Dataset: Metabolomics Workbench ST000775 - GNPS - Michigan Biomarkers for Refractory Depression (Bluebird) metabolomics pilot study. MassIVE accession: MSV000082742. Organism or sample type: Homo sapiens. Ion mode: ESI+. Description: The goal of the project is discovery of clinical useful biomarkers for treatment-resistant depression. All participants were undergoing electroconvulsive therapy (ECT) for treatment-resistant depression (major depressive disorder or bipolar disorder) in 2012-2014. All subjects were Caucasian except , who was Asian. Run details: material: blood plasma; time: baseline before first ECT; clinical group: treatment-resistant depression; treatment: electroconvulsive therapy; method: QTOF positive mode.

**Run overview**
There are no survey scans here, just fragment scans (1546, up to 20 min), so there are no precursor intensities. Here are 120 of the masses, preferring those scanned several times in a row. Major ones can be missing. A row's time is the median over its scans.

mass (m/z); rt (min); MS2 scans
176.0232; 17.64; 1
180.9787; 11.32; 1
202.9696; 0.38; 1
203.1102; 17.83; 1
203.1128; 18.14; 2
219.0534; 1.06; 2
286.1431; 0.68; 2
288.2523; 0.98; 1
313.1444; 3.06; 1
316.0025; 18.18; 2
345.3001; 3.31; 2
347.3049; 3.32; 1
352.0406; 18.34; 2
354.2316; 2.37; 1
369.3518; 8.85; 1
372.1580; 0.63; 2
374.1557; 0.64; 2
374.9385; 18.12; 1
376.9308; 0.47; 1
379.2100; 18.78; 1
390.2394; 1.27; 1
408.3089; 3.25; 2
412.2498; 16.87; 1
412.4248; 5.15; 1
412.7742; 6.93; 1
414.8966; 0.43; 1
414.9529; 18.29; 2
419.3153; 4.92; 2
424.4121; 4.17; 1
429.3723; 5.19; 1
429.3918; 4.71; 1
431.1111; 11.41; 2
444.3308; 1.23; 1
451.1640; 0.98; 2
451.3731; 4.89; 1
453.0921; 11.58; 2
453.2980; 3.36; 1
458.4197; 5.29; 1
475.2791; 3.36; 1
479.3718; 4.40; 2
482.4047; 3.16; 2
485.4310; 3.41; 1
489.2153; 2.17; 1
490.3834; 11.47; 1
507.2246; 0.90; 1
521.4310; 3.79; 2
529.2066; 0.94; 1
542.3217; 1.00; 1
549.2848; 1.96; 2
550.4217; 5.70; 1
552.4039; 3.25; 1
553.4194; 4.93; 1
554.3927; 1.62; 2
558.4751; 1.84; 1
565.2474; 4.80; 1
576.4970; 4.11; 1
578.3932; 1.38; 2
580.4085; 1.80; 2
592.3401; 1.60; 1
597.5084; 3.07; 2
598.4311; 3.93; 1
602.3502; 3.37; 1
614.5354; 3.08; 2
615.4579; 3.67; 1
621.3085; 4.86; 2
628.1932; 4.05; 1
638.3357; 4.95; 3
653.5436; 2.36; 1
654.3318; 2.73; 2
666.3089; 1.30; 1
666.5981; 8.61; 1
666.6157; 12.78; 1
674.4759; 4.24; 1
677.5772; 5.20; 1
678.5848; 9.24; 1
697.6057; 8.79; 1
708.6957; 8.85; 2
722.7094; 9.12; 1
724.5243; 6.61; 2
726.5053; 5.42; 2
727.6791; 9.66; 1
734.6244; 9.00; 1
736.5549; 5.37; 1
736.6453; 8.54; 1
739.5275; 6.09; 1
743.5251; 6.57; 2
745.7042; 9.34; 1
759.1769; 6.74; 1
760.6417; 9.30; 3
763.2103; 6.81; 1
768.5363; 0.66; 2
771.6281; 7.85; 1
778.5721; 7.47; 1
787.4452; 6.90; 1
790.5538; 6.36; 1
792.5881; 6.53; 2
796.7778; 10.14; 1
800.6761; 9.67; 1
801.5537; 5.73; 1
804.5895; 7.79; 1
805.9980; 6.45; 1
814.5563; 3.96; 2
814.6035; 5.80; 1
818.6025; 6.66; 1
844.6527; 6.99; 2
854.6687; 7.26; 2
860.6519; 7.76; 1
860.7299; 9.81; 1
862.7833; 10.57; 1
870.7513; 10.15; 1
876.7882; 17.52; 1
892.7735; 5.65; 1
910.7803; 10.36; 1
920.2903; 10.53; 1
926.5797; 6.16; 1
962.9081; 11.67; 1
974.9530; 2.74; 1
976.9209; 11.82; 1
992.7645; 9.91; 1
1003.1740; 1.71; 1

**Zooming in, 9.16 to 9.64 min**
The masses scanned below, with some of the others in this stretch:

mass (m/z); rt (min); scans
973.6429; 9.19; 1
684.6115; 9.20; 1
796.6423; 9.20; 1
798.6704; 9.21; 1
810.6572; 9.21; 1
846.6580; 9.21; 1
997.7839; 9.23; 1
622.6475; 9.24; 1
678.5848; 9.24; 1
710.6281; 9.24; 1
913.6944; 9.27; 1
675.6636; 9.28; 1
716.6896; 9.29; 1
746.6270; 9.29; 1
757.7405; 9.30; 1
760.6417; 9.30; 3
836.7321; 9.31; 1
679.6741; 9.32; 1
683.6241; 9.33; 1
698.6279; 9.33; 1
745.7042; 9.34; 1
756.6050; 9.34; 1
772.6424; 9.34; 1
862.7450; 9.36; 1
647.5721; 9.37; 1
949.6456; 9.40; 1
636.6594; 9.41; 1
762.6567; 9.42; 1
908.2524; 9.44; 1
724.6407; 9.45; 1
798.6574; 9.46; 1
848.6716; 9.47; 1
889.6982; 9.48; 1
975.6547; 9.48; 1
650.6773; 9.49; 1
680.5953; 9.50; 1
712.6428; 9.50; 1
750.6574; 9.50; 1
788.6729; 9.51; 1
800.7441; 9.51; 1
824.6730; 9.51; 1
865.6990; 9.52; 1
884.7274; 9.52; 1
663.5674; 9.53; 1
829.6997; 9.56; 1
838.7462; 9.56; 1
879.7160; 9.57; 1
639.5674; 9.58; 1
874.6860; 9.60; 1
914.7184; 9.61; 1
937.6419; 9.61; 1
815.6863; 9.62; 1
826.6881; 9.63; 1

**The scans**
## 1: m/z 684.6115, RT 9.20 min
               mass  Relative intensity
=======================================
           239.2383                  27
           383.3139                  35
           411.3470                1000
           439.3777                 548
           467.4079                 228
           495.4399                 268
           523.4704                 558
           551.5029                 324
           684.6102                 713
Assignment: triacylglycerol; TG 38:0; C41H78O6; [M+NH4]+.
Annotated peaks: 684.6102: C41H82NO6+ (precursor) | 551.5029: C35H67O4+ | 523.4704: C33H63O4+ | 495.4399: C31H59O4+ | 467.4079: C29H55O4+ | 439.3777: C27H51O4+ | 411.3470: C25H47O4+

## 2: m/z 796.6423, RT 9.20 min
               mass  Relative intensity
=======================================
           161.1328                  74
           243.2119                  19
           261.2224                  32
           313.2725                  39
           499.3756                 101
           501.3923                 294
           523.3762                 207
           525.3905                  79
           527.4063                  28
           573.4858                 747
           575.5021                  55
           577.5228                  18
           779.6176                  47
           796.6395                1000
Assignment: Tentative composition C50H86NO6+.
Annotated peaks: 796.6395: C50H86NO6+ (precursor) | 779.6176: C50H83O6+ loss of NH3 | 575.5021: C37H67O4+ | 573.4858: C37H65O4+ | 523.3762: C34H51O4+ | 501.3923: C32H53O4+ | 499.3756: C32H51O4+ | 313.2725: C19H37O3+ | 261.2224: C18H29O+ | 161.1328: C12H17+

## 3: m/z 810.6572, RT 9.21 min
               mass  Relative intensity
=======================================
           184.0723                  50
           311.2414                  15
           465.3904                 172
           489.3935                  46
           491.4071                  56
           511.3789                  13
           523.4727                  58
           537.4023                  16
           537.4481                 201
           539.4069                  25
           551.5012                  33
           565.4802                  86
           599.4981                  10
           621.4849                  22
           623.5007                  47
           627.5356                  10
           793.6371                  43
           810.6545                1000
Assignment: [M+NH4]+ of TG 48:7, C51H84O6 (rule-based lipid annotation).
Annotated peaks: 810.6545: C51H88NO6+ (precursor) | 793.6371: C51H85O6+ loss of NH3 | 627.5356: C41H71O4+ | 623.5007: C41H67O4+ | 621.4849: C41H65O4+ | 565.4802: C35H65O5+ | 551.5012: C35H67O4+ | 539.4069: C35H55O4+ | 523.4727: C33H63O4+ | 511.3789: C33H51O4+ | 491.4071: C31H55O4+ | 489.3935: C31H53O4+

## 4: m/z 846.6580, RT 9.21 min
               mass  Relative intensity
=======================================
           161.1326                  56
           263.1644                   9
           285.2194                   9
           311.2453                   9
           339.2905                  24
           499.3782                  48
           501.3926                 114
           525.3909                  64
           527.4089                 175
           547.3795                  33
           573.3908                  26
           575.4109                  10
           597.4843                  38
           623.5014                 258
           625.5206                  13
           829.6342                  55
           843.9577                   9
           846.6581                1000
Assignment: Neutral losses: NH3 to 829.6342. Small ions: 161.1326 C12H17+.

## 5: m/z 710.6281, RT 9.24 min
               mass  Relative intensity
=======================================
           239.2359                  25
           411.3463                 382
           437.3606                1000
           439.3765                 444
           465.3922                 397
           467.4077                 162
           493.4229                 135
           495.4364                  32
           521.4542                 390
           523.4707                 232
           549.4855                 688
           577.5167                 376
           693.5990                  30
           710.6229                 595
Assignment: [M+NH4]+ of TG 40:1, C43H80O6 (rule-based lipid annotation).
Annotated peaks: 710.6229: C43H84NO6+ (precursor) | 577.5167: C37H69O4+ | 549.4855: C35H65O4+ | 523.4707: C33H63O4+ | 521.4542: C33H61O4+ | 493.4229: C31H57O4+ | 467.4077: C29H55O4+ | 465.3922: C29H53O4+ | 439.3765: C27H51O4+ | 437.3606: C27H49O4+ | 411.3463: C25H47O4+

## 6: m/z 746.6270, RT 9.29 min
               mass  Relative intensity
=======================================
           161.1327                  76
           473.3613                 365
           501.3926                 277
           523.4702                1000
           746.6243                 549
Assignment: Ion C46H84NO6+, likely [M+NH4]+ of C46H80O6; structure open. Estimated probability 0.95. Likely class: Glycerolipids.
Annotated peaks: 746.6243: C46H84NO6+ (precursor) | 523.4702: C33H63O4+ | 501.3926: C32H53O4+ | 473.3613: C30H49O4+ | 161.1327: C12H17+
Ranked candidates for C46H80O6 [M+NH4]+: 15% CCCCCCCCCCCCCCCC(=O)OCC(COC(=O)CCCCCCCCCCCCC)OC(=O)C(C)c1ccc(CC(C)C)cc1 (in silico) | 4% CCCCCCCCCCCCCCCC(=O)OCC(COC(=O)C(C)c1ccc(CC(C)C)cc1)OC(=O)CCCCCCCCCCCCC (in silico) | 81% none of these

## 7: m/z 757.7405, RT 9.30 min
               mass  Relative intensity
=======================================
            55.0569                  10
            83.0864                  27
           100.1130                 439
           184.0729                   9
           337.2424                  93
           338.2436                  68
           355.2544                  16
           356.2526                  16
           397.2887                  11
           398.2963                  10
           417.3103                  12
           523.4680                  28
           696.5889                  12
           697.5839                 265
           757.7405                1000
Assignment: Small ions: 100.1130 C6H14N+, 83.0864 C6H11+.

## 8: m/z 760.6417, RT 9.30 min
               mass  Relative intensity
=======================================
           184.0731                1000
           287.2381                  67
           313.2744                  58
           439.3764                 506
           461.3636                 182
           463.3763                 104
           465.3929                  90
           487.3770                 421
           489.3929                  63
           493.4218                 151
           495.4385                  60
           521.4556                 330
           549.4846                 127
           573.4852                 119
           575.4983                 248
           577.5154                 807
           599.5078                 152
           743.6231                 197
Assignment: Level 3: TG 44:4 | C47H82O6 | [M+NH4]+.
Annotated peaks: 743.6231: C47H83O6+ loss of NH3 | 599.5078: C39H67O4+ | 573.4852: C37H65O4+ | 549.4846: C35H65O4+ | 521.4556: C33H61O4+ | 495.4385: C31H59O4+ | 489.3929: C31H53O4+ | 487.3770: C31H51O4+ | 465.3929: C29H53O4+ | 463.3763: C29H51O4+ | 461.3636: C29H49O4+ | 439.3764: C27H51O4+ | 313.2744: C19H37O3+ | 287.2381: C20H31O+

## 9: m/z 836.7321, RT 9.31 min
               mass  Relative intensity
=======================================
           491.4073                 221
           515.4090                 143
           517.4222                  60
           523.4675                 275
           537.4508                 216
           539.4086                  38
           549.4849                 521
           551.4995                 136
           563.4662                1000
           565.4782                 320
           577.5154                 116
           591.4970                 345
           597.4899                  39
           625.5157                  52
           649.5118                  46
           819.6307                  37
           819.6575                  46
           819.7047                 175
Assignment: Tentative composition C51H98NO7+. The call may need more than this one scan. Estimated probability 0.54.
Annotated peaks: 819.7047: C51H95O7+ loss of NH3 | 591.4970: C37H67O5+ | 563.4662: C35H63O5+ | 549.4849: C35H65O4+ | 537.4508: C33H61O5+ | 491.4073: C31H55O4+

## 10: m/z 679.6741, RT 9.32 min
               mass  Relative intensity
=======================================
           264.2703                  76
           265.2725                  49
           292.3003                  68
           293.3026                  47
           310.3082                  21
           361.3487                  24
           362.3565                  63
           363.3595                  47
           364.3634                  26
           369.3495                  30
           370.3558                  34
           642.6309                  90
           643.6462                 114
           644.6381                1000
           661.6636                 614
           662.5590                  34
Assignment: Neutral losses: H2O to 661.6636, H2O + NH3 to 644.6381.

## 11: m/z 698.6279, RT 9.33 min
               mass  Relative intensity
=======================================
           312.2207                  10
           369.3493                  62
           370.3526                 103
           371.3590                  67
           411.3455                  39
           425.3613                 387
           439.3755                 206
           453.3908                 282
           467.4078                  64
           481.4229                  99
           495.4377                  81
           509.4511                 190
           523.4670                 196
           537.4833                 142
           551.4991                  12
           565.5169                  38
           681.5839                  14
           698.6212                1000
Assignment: triacylglycerol; TG 39:0; C42H80O6; [M+NH4]+. Only the total of carbons and double bonds is known.
Annotated peaks: 565.5169: C36H69O4+ | 481.4229: C30H57O4+ | 467.4078: C29H55O4+ | 439.3755: C27H51O4+ | 425.3613: C26H49O4+ | 411.3455: C25H47O4+

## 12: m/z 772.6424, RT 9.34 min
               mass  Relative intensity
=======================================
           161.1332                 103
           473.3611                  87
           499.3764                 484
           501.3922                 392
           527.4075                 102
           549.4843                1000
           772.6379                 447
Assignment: Tentative composition C48H86NO6+. Estimated probability 0.81.
Annotated peaks: 772.6379: C48H86NO6+ (precursor) | 527.4075: C34H55O4+ | 501.3922: C32H53O4+ | 499.3764: C32H51O4+ | 473.3611: C30H49O4+ | 161.1332: C12H17+

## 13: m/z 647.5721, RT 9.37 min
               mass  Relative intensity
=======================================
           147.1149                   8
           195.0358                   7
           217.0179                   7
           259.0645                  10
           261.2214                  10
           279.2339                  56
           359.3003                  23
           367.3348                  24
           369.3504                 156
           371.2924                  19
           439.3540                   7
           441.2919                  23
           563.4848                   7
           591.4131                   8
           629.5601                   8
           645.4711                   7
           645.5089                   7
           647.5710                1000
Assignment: Formula candidates: C40H75N2O4+, score 0.29.

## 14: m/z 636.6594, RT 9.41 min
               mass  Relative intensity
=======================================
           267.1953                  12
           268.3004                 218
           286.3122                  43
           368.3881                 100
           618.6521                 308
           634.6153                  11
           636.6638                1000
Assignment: [M+H]+ of C42H85NO2; a weak lead is N-[(2S,3R)-3-hydroxyoctadecan-2-yl]tetracosanamide, CCCCCCCCCCCCCCCCCCCCCCCC(=O)NC(C)C(O)CCCCCCCCCCCCCCC or something close to it. Estimated probability 0.53.
Annotated peaks: 636.6638: C42H86NO2+ (precursor) | 618.6521: C42H84NO+ loss of H2O | 368.3881: C24H50NO+ | 286.3122: C18H40NO+ | 268.3004: C18H38N+

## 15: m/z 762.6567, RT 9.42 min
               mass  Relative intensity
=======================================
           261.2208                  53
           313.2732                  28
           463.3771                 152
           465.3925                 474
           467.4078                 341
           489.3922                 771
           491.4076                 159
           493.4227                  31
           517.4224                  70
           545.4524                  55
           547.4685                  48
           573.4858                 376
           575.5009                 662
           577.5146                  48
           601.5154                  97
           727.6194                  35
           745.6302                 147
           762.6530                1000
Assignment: [M+NH4]+ of TG 44:3, C47H84O6 (rule-based lipid annotation).
Annotated peaks: 745.6302: C47H85O6+ loss of NH3 | 727.6194: C47H83O5+ loss of H2O + NH3 | 575.5009: C37H67O4+ | 573.4858: C37H65O4+ | 517.4224: C33H57O4+ | 493.4227: C31H57O4+ | 491.4076: C31H55O4+ | 489.3922: C31H53O4+ | 467.4078: C29H55O4+ | 465.3925: C29H53O4+ | 463.3771: C29H51O4+ | 261.2208: C18H29O+

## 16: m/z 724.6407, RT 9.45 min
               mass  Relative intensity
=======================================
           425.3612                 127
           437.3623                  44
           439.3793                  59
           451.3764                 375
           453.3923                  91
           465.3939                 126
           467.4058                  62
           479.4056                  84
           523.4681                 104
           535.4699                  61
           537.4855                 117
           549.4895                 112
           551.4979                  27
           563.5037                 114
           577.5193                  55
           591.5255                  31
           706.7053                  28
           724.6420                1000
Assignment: triacylglycerol; TG 41:1; C44H82O6; [M+NH4]+.
Annotated peaks: 724.6420: C44H86NO6+ (precursor) | 577.5193: C37H69O4+ | 563.5037: C36H67O4+ | 549.4895: C35H65O4+ | 537.4855: C34H65O4+ | 535.4699: C34H63O4+ | 465.3939: C29H53O4+ | 453.3923: C28H53O4+ | 451.3764: C28H51O4+ | 439.3793: C27H51O4+ | 437.3623: C27H49O4+ | 425.3612: C26H49O4+

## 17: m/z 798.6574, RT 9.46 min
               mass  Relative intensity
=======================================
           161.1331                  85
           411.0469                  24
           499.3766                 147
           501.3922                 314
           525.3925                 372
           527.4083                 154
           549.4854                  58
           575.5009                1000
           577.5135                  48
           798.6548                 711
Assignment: Small ions: 161.1331 C12H17+. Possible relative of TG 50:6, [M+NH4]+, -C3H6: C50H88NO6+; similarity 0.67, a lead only.

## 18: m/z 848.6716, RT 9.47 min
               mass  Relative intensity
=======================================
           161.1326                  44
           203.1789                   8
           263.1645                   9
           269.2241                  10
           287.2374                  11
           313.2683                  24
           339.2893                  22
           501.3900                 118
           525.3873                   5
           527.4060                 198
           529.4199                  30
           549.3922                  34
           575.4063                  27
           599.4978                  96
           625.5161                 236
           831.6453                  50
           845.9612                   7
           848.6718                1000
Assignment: Neutral losses: NH3 to 831.6453. Small ions: 161.1326 C12H17+.

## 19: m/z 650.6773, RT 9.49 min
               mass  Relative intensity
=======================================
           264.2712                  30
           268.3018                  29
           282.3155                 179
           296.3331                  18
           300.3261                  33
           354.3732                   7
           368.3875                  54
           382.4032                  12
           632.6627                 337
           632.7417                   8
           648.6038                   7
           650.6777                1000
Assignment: Ion C43H88NO2+, likely [M+H]+ of C43H87NO2; structure open.

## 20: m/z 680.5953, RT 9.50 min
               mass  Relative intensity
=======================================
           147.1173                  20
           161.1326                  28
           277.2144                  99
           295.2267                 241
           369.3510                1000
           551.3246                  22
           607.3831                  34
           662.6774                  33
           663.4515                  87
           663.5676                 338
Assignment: Ion C45H78NO3+, likely [M+NH4]+ of C45H74O3; structure open. Estimated probability 1.00. Likely class: Steroids and steroid derivatives.
Annotated peaks: 663.5676: C45H75O3+ loss of NH3 | 369.3510: C27H45+ | 295.2267: C18H31O3+
Ranked candidates for C45H74O3 [M+NH4]+: 14% CCCCCc1oc(CCCCCCC(=O)OC2CCC3(C)C(=CCC4C3CCC3(C)C(C(C)CCCC(C)C)CCC43)C2)c(C)c1C | 10% CCCc1oc(CCCCCCCCC(=O)OC2CCC3(C)C(=CCC4C3CCC3(C)C(C(C)CCCC(C)C)CCC43)C2)c(C)c1C | 76% none of these

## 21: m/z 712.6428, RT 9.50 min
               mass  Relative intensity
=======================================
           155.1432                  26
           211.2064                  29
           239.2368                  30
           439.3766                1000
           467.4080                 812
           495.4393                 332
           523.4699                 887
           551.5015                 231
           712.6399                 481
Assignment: [M+NH4]+ of TG 40:0, C43H82O6 (rule-based lipid annotation).
Annotated peaks: 712.6399: C43H86NO6+ (precursor) | 551.5015: C35H67O4+ | 523.4699: C33H63O4+ | 495.4393: C31H59O4+ | 467.4080: C29H55O4+ | 439.3766: C27H51O4+

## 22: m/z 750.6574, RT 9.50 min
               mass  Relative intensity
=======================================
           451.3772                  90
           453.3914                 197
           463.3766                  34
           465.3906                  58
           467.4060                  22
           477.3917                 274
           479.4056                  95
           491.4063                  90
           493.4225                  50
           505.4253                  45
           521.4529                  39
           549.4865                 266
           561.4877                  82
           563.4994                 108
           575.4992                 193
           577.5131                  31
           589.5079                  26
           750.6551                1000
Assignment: triacylglycerol; TG 43:2; C46H84O6; [M+NH4]+.
Annotated peaks: 750.6551: C46H88NO6+ (precursor) | 561.4877: C36H65O4+ | 549.4865: C35H65O4+ | 505.4253: C32H57O4+ | 493.4225: C31H57O4+ | 477.3917: C30H53O4+ | 463.3766: C29H51O4+ | 453.3914: C28H53O4+ | 451.3772: C28H51O4+

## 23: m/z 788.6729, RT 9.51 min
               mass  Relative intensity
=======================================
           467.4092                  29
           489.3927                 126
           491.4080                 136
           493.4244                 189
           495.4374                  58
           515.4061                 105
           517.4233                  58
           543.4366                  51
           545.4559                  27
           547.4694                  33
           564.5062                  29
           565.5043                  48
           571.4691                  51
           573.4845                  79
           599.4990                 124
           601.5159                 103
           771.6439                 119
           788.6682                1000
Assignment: The ion is best explained as C49H90NO6+.
Annotated peaks: 601.5159: C39H69O4+ | 573.4845: C37H65O4+ | 571.4691: C37H63O4+ | 547.4694: C35H63O4+ | 545.4559: C35H61O4+ | 517.4233: C33H57O4+ | 493.4244: C31H57O4+ | 491.4080: C31H55O4+ | 489.3927: C31H53O4+ | 467.4092: C29H55O4+

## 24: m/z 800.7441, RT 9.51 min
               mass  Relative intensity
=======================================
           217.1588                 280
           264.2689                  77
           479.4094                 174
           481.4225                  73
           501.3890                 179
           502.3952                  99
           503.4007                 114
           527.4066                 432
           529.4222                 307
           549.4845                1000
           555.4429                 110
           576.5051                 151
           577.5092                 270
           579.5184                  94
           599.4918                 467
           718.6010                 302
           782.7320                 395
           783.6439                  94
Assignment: Tentative composition C52H98NO4+. A better scan would help confirm this.

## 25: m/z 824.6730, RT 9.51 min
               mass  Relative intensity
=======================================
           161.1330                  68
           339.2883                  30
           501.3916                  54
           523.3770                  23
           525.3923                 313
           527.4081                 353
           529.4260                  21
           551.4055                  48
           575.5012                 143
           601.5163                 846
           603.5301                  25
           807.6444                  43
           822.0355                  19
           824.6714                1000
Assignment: Tentative composition C52H90NO6+.
Annotated peaks: 824.6714: C52H90NO6+ (precursor) | 601.5163: C39H69O4+ | 575.5012: C37H67O4+ | 527.4081: C34H55O4+ | 525.3923: C34H53O4+ | 501.3916: C32H53O4+ | 161.1330: C12H17+

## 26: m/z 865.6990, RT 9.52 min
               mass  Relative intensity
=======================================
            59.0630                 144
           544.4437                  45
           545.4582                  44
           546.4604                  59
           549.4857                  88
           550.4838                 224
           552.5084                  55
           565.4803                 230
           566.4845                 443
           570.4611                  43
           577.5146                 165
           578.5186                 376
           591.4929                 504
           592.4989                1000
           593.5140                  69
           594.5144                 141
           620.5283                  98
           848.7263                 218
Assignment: Tentative composition C54H93N2O6+. This ion alone may not settle the call. Estimated probability 0.85.
Annotated peaks: 620.5283: C38H70NO5+ | 593.5140: C37H69O5+ | 591.4929: C39H63N2O2+ | 566.4845: C37H62N2O2+• | 565.4803: C35H65O5+ | 550.4838: C34H64NO4+ | 545.4582: C35H61O4+

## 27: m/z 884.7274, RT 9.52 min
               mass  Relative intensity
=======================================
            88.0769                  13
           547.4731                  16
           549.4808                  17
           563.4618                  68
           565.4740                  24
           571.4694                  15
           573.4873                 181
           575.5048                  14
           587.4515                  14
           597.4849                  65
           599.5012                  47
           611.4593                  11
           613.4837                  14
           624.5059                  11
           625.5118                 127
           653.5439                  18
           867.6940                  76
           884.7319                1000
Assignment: Tentative composition C55H98NO7+. Estimated probability 0.88. Likely class: Glycerolipids. A better scan would help confirm this.
Annotated peaks: 884.7319: C55H98NO7+ (precursor) | 625.5118: C40H67NO4+• | 613.4837: C39H65O5+ | 599.5012: C39H67O4+ | 597.4849: C39H65O4+ | 575.5048: C37H67O4+ | 573.4873: C37H65O4+ | 571.4694: C37H63O4+ | 565.4740: C34H63NO5+• | 547.4731: C35H63O4+

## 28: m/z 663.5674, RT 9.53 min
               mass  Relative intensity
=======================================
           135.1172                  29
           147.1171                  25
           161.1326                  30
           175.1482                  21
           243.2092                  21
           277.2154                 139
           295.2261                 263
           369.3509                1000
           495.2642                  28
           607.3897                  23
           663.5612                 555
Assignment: Elutes with scan 20, and together they fit one molecule, C45H74O3, as [M+NH4]+ there and [M+H]+ here. From this scan alone: Formula candidates: C45H75O3+, score 0.59. The first would be C45H74O3 as [M+H]+. Assuming C45H75O3+: fragment formulas: 369.3509 C27H45+, 295.2261 C18H31O3+, 277.2154 C18H29O2+.

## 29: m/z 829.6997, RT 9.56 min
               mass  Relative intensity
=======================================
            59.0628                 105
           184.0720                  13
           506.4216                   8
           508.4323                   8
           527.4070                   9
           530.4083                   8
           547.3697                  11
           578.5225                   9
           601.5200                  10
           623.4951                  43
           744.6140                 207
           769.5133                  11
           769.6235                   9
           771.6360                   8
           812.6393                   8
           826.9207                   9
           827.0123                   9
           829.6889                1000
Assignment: Ion formula C51H93N2O6+; adduct and structure open. This ion alone may not settle the call. Estimated probability 0.95.
Annotated peaks: 744.6140: C46H82NO6+ loss of C5H11N

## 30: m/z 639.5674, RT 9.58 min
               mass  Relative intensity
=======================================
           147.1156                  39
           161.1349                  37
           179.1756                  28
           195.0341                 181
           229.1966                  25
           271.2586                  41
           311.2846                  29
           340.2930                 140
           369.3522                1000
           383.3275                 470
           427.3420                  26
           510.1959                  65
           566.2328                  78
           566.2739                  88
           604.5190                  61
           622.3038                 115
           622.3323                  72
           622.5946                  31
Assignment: Tentative composition C43H75O3+. This ion alone may not settle the call. Estimated probability 0.74.
Annotated peaks: 369.3522: C27H45+

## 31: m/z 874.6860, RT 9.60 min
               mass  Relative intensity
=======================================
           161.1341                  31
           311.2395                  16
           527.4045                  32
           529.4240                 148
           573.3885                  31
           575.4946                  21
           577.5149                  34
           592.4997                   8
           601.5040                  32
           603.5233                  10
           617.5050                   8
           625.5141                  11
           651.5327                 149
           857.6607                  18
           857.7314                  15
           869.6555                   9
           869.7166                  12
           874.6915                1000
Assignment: Ion formula C56H92NO6+; adduct and structure open. Estimated probability 1.00.
Annotated peaks: 874.6915: C56H92NO6+ (precursor) | 857.6607: C56H89O6+ loss of NH3 | 651.5327: C43H71O4+ | 601.5040: C38H67NO4+• | 575.4946: C36H65NO4+• | 529.4240: C34H57O4+ | 311.2395: C22H31O+ | 161.1341: C12H17+

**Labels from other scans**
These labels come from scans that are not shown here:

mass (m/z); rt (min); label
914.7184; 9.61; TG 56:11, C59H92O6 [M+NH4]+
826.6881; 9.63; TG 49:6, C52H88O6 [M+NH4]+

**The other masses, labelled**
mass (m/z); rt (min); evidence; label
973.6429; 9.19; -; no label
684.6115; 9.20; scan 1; TG 38:0, C41H78O6 [M+NH4]+
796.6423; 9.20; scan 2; tentatively C50H86NO6+
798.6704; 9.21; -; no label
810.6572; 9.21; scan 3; TG 48:7, C51H84O6 [M+NH4]+
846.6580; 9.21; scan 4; no label
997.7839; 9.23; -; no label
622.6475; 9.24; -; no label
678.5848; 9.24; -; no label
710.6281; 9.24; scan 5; TG 40:1, C43H80O6 [M+NH4]+
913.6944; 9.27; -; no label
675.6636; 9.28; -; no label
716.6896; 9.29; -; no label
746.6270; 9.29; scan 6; probably C46H80O6 [M+NH4]+
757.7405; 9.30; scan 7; no label
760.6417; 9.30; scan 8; TG 44:4, C47H82O6 [M+NH4]+
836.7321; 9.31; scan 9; tentatively C51H98NO7+
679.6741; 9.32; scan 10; no label
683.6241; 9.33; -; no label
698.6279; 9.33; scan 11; TG 39:0, C42H80O6 [M+NH4]+
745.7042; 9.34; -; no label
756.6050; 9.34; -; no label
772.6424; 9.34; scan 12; tentatively C48H86NO6+
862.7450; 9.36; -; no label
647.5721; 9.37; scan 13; no label
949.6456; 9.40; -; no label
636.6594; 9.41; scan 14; tentatively N-[(2S,3R)-3-hydroxyoctadecan-2-yl]tetracosanamide or an isomer, C42H85NO2 [M+H]+
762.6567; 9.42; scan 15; TG 44:3, C47H84O6 [M+NH4]+
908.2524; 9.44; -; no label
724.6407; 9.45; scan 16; TG 41:1, C44H82O6 [M+NH4]+
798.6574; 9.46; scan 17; no label
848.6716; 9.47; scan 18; no label
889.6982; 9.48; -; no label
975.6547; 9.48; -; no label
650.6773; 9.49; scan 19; probably C43H87NO2 [M+H]+
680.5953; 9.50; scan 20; probably C45H74O3 [M+NH4]+
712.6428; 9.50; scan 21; TG 40:0, C43H82O6 [M+NH4]+
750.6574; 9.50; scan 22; TG 43:2, C46H84O6 [M+NH4]+
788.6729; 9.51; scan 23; C49H90NO6+
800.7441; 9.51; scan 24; tentatively C52H98NO4+
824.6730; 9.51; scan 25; tentatively C52H90NO6+
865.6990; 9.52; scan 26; tentatively C54H93N2O6+
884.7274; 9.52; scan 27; tentatively C55H98NO7+
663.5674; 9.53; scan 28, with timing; probably [M+H]+ of the molecule that gives 680.5953 (C45H74O3)
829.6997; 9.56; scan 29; probably C51H93N2O6+
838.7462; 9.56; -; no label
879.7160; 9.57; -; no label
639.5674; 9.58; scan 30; tentatively C43H75O3+
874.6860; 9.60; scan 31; C56H92NO6+
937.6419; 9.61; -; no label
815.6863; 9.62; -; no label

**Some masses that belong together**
- At 9.50 min, 2 masses probably come from one molecule, C45H74O3: 680.5953 [M+NH4]+ and 663.5674 [M+H]+.